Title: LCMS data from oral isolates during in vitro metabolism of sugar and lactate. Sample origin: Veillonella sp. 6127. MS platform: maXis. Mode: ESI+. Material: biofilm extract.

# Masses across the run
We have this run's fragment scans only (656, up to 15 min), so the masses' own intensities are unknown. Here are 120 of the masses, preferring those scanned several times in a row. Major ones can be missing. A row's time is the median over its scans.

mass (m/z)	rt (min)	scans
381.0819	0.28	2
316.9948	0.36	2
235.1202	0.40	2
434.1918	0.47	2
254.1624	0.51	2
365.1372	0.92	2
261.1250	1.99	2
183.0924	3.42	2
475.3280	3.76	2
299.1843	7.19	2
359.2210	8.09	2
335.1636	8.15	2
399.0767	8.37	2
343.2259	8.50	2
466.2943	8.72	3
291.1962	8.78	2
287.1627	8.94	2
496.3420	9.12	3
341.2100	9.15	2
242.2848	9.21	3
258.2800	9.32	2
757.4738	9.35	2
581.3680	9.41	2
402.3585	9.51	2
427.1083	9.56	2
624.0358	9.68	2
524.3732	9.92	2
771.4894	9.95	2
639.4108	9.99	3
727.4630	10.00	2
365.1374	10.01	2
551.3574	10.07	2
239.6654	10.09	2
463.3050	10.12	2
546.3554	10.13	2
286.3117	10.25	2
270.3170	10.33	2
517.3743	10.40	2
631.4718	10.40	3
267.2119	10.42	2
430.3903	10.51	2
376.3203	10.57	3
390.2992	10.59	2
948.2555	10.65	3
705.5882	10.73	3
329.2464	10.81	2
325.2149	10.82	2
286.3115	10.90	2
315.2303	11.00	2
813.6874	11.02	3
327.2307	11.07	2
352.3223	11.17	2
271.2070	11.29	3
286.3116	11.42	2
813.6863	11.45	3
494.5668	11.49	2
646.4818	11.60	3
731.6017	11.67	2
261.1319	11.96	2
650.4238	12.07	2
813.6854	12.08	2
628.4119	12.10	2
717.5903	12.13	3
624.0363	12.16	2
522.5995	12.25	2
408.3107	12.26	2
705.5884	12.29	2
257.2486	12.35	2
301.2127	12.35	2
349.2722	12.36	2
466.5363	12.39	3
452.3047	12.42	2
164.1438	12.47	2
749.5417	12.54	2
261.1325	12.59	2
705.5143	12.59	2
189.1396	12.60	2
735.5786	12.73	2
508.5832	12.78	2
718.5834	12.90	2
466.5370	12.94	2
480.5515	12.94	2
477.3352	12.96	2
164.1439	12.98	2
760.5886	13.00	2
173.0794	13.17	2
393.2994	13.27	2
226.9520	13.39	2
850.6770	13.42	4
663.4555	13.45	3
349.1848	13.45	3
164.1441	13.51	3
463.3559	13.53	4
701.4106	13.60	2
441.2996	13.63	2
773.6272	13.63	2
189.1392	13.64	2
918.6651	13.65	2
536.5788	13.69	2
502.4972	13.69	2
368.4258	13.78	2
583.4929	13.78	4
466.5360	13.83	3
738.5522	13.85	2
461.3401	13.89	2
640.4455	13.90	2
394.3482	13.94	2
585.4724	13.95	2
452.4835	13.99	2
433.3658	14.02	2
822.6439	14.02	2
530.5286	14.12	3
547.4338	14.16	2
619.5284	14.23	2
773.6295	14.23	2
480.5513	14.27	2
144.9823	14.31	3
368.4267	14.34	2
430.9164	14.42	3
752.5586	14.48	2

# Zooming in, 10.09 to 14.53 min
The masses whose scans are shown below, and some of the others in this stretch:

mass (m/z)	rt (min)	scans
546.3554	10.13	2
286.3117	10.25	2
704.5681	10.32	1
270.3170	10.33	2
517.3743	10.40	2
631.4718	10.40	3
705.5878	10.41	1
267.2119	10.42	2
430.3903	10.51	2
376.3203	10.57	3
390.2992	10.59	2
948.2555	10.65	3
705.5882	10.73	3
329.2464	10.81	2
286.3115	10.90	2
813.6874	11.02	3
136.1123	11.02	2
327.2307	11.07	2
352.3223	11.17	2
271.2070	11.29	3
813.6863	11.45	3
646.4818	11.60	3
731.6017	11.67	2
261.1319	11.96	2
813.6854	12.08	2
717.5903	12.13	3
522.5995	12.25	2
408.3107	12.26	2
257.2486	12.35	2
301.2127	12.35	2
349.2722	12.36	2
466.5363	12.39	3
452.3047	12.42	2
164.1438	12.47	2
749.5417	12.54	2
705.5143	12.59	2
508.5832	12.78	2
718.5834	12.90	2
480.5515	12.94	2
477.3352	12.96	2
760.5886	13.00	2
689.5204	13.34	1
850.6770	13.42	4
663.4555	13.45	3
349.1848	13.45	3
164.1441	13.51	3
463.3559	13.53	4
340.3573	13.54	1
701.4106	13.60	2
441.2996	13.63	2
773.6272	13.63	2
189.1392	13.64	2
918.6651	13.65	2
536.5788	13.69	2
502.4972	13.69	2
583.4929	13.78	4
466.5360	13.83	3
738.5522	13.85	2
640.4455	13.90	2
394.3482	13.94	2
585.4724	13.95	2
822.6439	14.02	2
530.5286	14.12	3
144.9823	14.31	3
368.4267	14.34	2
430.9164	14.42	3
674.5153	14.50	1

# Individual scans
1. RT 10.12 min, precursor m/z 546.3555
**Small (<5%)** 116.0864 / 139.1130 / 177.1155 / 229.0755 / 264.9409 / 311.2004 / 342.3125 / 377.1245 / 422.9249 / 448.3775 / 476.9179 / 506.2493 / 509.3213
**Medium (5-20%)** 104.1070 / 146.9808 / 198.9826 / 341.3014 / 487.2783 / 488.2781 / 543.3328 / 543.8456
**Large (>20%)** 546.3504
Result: Tentatively the lipid LPC 18:0 or its isomer PC O-18:0 (C26H54NO7P, [M+Na]+). Estimated probability 0.57.
Assigned peaks: m/z 104.1070 C5H14NO+; m/z 139.1130 C9H15O+; m/z 146.9808 C2H5NaO4P+; m/z 311.2004 C14H32O5P+; m/z 341.3014 C21H41O3+; m/z 448.3775 C26H51NNaO3+ (H3PO4 lost); m/z 487.2783 C23H45NaO7P+ (C3H9N lost); m/z 488.2781 C22H44NNaO7P+ (C4H10 lost)

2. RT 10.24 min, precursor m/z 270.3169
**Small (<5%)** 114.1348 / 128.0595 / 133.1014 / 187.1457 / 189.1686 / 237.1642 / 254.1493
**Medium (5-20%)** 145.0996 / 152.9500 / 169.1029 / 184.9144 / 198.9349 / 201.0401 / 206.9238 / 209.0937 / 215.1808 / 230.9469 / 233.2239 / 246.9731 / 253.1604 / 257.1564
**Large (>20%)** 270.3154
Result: Ion formula probably C18H40N+.

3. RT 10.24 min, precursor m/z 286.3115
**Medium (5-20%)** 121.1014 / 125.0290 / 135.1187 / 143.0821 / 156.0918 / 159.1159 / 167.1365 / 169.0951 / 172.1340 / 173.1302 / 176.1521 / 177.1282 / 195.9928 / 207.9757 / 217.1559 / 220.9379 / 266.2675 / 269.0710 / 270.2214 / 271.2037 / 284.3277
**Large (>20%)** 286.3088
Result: Ion formula probably C18H40NO+. This scan alone may not settle the call.

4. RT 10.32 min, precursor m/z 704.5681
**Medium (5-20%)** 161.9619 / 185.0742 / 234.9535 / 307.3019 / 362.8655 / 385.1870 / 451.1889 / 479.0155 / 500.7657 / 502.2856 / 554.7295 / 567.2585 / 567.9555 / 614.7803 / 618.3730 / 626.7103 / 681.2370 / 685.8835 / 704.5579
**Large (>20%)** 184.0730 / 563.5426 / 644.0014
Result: Ion formula probably C39H79NO7P+. This scan alone may not settle the call. Much of the strong signal is not assigned to this ion.

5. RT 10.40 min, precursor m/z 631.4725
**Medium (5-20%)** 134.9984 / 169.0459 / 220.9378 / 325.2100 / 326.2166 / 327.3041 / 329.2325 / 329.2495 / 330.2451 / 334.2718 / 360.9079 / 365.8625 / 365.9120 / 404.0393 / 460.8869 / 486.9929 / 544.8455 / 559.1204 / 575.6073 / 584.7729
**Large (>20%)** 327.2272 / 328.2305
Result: Ion formula probably C40H64NaO4+. This scan alone may not settle the call. Estimated probability 0.70.
Assigned peaks: m/z 169.0459 C6H10NaO4+; m/z 325.2100 C20H30NaO2+; m/z 329.2495 C22H33O2+

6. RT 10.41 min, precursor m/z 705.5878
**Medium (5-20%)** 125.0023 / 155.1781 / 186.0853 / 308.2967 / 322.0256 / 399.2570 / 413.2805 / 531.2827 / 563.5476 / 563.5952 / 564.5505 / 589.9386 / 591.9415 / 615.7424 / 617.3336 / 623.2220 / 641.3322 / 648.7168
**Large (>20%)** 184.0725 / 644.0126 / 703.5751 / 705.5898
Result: Tentatively the lipid SM 34:0;O2 (C39H81N2O6P, [M+H]+). This scan alone may not settle the call. Estimated probability 0.67.
Assigned peaks: m/z 155.1781 C11H23+; m/z 184.0725 C5H15NO4P+; m/z 308.2967 C20H38NO+; m/z 399.2570 C17H40N2O6P+; m/z 413.2805 C18H42N2O6P+; m/z 705.5898 precursor

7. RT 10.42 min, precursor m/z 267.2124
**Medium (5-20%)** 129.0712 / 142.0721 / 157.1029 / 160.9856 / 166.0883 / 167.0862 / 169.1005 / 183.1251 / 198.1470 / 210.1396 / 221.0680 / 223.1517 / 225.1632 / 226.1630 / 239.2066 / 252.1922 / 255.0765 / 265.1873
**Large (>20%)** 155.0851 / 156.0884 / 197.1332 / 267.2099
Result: Ion formula probably C20H27+.

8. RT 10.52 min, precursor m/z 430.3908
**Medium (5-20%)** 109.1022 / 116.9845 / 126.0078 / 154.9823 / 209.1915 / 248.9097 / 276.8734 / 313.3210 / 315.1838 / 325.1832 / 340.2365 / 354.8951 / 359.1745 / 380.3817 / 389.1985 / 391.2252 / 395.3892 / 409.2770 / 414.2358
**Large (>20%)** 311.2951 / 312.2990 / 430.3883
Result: Ion formula probably C25H52NO4+. Estimated probability 0.60.
Assigned peaks: m/z 109.1022 C8H13+; m/z 209.1915 C14H25O+; m/z 311.2951 C20H39O2+; m/z 430.3883 precursor

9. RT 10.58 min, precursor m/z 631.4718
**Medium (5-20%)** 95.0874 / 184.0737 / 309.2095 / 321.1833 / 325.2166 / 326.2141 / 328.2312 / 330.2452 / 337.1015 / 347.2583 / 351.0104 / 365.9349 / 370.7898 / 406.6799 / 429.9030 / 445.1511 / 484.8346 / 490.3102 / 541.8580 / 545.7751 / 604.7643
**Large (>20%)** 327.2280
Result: Ion formula probably C40H64NaO4+. This scan alone may not settle the call. Estimated probability 0.68.

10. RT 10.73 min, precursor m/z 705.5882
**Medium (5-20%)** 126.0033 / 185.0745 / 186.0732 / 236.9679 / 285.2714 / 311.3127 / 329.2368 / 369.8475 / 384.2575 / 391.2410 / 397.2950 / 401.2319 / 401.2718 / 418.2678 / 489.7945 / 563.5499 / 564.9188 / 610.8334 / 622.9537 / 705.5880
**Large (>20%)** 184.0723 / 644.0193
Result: Tentatively the lipid SM 34:0;O2 (C39H81N2O6P, [M+H]+). Estimated probability 0.58.
Assigned peaks: m/z 184.0723 C5H15NO4P+; m/z 401.2718 C17H42N2O6P+; m/z 563.5499 C36H71N2O2+; m/z 705.5880 precursor

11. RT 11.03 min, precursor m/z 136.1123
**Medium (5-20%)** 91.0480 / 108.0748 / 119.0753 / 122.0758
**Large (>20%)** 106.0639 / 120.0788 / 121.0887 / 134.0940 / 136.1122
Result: Ion formula C9H14N+; adduct and structure open. This scan alone may not settle the call. Estimated probability 0.98.
Assigned peaks: m/z 106.0639 C7H8N+ (C2H6 lost); m/z 120.0788 C8H10N+ (CH4 lost); m/z 136.1122 precursor

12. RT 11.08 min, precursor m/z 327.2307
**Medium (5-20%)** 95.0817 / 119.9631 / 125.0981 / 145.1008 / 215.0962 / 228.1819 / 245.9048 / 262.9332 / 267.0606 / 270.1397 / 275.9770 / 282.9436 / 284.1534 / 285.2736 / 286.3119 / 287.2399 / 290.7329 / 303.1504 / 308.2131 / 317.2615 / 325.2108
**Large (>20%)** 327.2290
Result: Ion formula probably C20H32NaO2+. Another ion of the same compound would help confirm this.

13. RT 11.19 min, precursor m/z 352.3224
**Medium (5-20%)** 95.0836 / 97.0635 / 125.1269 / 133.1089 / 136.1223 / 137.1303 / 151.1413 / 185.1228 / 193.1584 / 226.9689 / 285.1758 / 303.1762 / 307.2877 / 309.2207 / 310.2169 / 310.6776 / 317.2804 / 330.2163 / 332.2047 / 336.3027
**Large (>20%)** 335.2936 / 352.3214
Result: Ion formula probably C22H42NO2+. Estimated probability 0.73.
Assigned peaks: m/z 95.0836 C7H11+; m/z 97.0635 C6H9O+; m/z 137.1303 C10H17+; m/z 193.1584 C13H21O+; m/z 317.2804 C22H37O+ (H2O + NH3 lost); m/z 335.2936 C22H39O2+ (NH3 lost); m/z 352.3214 precursor

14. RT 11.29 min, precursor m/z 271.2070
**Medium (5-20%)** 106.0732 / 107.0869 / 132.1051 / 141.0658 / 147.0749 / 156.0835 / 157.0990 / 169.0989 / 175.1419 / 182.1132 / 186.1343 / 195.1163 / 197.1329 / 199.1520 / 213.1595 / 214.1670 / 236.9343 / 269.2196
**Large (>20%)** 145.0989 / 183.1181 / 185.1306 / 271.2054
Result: Ion formula probably C19H27O+. This scan alone may not settle the call.

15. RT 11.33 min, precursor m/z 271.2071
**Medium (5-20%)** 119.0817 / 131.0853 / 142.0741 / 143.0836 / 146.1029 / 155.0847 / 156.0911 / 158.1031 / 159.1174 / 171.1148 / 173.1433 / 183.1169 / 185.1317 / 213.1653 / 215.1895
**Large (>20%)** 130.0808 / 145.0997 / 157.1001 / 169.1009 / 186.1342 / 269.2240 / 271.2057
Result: Ion formula probably C19H27O+. Estimated probability 0.84.
Assigned peaks: m/z 143.0836 C11H11+; m/z 145.0997 C11H13+; m/z 155.0847 C12H11+; m/z 157.1001 C12H13+; m/z 159.1174 C12H15+; m/z 169.1009 C13H13+; m/z 171.1148 C13H15+; m/z 183.1169 C14H15+ (C5H12O lost); m/z 185.1317 C14H17+ (C5H10O lost); m/z 213.1653 C16H21+ (C3H6O lost); m/z 271.2057 precursor

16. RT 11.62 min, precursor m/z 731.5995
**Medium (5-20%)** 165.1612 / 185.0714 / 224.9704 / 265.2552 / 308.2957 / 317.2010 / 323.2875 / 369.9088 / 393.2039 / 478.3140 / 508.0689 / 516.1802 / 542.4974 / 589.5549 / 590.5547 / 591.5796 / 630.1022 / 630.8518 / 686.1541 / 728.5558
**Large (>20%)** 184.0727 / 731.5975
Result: Ion formula probably C41H84N2O6P+. This scan alone may not settle the call. Estimated probability 0.64.
Assigned peaks: m/z 184.0727 C5H15NO4P+; m/z 308.2957 C20H38NO+; m/z 731.5975 precursor

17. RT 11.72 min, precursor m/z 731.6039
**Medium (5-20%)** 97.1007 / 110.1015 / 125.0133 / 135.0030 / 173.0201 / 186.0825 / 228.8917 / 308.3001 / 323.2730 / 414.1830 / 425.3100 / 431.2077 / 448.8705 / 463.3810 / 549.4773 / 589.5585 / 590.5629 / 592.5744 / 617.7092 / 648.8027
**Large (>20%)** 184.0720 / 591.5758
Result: Ion formula probably C41H84N2O6P+. This scan alone may not settle the call. Estimated probability 0.68.
Assigned peaks: m/z 97.1007 C7H13+; m/z 184.0720 C5H15NO4P+; m/z 425.3100 C20H46N2O5P+; m/z 590.5629 C35H77NO3P+

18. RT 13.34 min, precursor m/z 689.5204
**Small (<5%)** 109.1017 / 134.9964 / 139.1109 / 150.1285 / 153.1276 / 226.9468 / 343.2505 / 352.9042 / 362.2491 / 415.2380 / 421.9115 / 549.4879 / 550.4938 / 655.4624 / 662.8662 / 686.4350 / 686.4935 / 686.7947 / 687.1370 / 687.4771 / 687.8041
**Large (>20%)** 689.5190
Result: By mass alone: 150.1285 C10H16N+, 109.1017 C8H13+. No confident formula. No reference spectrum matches.

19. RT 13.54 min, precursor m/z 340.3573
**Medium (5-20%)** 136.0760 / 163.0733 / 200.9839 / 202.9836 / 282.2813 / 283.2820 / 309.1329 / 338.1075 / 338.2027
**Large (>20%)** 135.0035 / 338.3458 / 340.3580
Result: Ion formula probably C22H46NO+. This scan alone may not settle the call.

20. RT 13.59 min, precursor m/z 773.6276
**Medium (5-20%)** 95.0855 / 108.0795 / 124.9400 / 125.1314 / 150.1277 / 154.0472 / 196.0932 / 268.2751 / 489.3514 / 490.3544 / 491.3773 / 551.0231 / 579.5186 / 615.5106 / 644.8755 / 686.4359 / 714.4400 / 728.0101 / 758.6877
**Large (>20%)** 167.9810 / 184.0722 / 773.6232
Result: By mass alone: 125.1314 C9H17+. No confident formula. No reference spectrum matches.

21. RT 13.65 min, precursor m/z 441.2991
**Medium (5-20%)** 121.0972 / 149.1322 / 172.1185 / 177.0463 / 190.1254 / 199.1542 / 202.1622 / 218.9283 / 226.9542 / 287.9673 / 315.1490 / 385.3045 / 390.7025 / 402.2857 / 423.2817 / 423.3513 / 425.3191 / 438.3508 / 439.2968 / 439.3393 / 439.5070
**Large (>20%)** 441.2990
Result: Ion formula C26H42NaO4+; adduct and structure open. Another ion of the same compound would help confirm this.

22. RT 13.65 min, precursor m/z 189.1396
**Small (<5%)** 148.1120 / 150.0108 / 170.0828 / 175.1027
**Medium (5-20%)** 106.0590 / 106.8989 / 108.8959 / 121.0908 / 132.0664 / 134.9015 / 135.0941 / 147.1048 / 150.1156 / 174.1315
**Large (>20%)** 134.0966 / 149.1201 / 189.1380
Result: C12H17N2+; most likely C12H16N2 as [M+H]+. No structure assigned. Estimated probability 0.75.
Assigned peaks: m/z 134.0966 C9H12N+ (C3H5N lost); m/z 148.1120 C10H14N+ (C2H3N lost); m/z 189.1380 precursor

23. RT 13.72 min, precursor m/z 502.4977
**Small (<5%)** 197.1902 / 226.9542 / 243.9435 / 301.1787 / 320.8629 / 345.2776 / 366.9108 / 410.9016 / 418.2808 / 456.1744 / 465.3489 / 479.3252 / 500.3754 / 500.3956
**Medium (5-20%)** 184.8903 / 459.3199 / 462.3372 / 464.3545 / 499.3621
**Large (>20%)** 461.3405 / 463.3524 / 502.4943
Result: Ion formula probably C32H65NNaO+. Another ion of the same compound would help confirm this.

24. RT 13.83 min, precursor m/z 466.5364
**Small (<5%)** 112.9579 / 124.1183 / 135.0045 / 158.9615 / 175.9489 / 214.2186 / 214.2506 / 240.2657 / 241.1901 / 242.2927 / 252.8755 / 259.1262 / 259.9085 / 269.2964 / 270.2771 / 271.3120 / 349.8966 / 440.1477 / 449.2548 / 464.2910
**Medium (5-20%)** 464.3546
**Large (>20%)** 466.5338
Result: Ion formula probably C32H68N+.

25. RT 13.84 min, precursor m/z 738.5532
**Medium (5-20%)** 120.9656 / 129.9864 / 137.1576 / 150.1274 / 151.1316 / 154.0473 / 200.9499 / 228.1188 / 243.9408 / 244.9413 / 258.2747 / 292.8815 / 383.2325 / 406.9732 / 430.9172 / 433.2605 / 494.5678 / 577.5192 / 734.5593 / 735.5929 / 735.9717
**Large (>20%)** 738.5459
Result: Ion formula probably C40H77NNaO9+. Another ion of the same compound would help confirm this.

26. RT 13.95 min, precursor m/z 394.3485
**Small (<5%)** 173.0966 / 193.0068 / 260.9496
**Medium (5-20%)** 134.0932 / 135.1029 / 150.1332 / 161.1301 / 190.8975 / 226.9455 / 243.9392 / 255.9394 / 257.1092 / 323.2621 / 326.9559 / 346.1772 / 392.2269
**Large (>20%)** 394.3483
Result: Ion formula probably C28H44N+.

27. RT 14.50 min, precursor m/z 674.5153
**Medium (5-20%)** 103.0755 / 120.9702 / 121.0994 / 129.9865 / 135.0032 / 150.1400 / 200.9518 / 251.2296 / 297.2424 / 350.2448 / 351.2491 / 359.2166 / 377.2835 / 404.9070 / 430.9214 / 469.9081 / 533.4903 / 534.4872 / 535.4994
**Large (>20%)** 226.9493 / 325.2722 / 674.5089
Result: Tentatively the lipid PA O-34:3 (C37H69O7P, [M+NH4]+). Estimated probability 0.58.
Assigned peaks: m/z 103.0755 C5H11O2+; m/z 121.0994 C9H13+; m/z 297.2424 C18H33O3+; m/z 325.2722 C20H37O3+; m/z 351.2491 C21H35O4+; m/z 377.2835 C20H42O4P+; m/z 533.4903 C35H65O3+; m/z 534.4872 C34H64NO3+; m/z 674.5089 precursor

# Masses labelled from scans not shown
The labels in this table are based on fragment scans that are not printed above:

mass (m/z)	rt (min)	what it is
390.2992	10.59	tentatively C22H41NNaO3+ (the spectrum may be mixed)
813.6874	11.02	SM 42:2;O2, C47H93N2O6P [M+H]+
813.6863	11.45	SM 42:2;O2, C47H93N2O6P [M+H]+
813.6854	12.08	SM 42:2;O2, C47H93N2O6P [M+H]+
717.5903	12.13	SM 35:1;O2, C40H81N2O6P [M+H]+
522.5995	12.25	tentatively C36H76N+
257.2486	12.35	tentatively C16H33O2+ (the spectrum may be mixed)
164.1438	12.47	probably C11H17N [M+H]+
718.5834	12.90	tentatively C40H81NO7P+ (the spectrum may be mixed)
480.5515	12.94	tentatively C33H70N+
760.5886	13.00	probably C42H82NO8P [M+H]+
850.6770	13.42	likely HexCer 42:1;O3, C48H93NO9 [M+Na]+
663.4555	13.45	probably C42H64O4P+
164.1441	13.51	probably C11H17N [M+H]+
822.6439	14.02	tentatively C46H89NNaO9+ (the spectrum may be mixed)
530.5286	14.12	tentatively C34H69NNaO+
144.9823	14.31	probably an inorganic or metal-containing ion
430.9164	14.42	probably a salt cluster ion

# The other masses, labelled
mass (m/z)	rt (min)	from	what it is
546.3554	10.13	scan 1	tentatively LPC 18:0 or its isomer PC O-18:0, C26H54NO7P [M+Na]+
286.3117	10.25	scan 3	tentatively C18H40NO+
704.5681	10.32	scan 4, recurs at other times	tentatively C39H79NO7P+ (the spectrum may be mixed) (perhaps background, or a peak's tail)
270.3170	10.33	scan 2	tentatively C18H40N+
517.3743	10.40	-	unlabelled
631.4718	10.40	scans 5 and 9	tentatively C40H64NaO4+
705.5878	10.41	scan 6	tentatively SM 34:0;O2, C39H81N2O6P [M+H]+
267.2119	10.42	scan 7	tentatively C20H27+
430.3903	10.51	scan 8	tentatively C25H52NO4+
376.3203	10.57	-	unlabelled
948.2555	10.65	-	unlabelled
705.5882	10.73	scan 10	tentatively SM 34:0;O2, C39H81N2O6P [M+H]+
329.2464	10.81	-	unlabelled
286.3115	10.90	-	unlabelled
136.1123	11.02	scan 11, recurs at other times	probably C9H14N+ (perhaps background, or a peak's tail)
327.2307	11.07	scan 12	tentatively C20H32NaO2+
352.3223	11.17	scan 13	tentatively C22H42NO2+
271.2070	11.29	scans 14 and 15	tentatively C19H27O+
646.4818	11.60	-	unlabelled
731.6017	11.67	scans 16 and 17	tentatively C41H84N2O6P+
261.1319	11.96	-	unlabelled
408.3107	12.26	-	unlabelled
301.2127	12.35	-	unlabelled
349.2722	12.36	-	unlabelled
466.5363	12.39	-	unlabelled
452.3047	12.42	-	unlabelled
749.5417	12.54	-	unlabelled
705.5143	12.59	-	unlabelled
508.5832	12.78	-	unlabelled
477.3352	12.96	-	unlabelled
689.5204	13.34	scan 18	unlabelled
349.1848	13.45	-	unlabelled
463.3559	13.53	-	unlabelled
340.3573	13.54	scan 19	tentatively C22H46NO+
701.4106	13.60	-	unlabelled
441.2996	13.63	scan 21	probably C26H42NaO4+
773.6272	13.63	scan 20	unlabelled
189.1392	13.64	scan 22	probably C12H16N2 [M+H]+
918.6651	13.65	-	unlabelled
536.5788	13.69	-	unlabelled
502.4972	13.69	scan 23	tentatively C32H65NNaO+
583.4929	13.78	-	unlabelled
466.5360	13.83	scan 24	tentatively C32H68N+
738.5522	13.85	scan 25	tentatively C40H77NNaO9+
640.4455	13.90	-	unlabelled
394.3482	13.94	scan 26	tentatively C28H44N+
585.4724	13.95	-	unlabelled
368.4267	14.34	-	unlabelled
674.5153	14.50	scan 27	tentatively PA O-34:3, C37H69O7P [M+NH4]+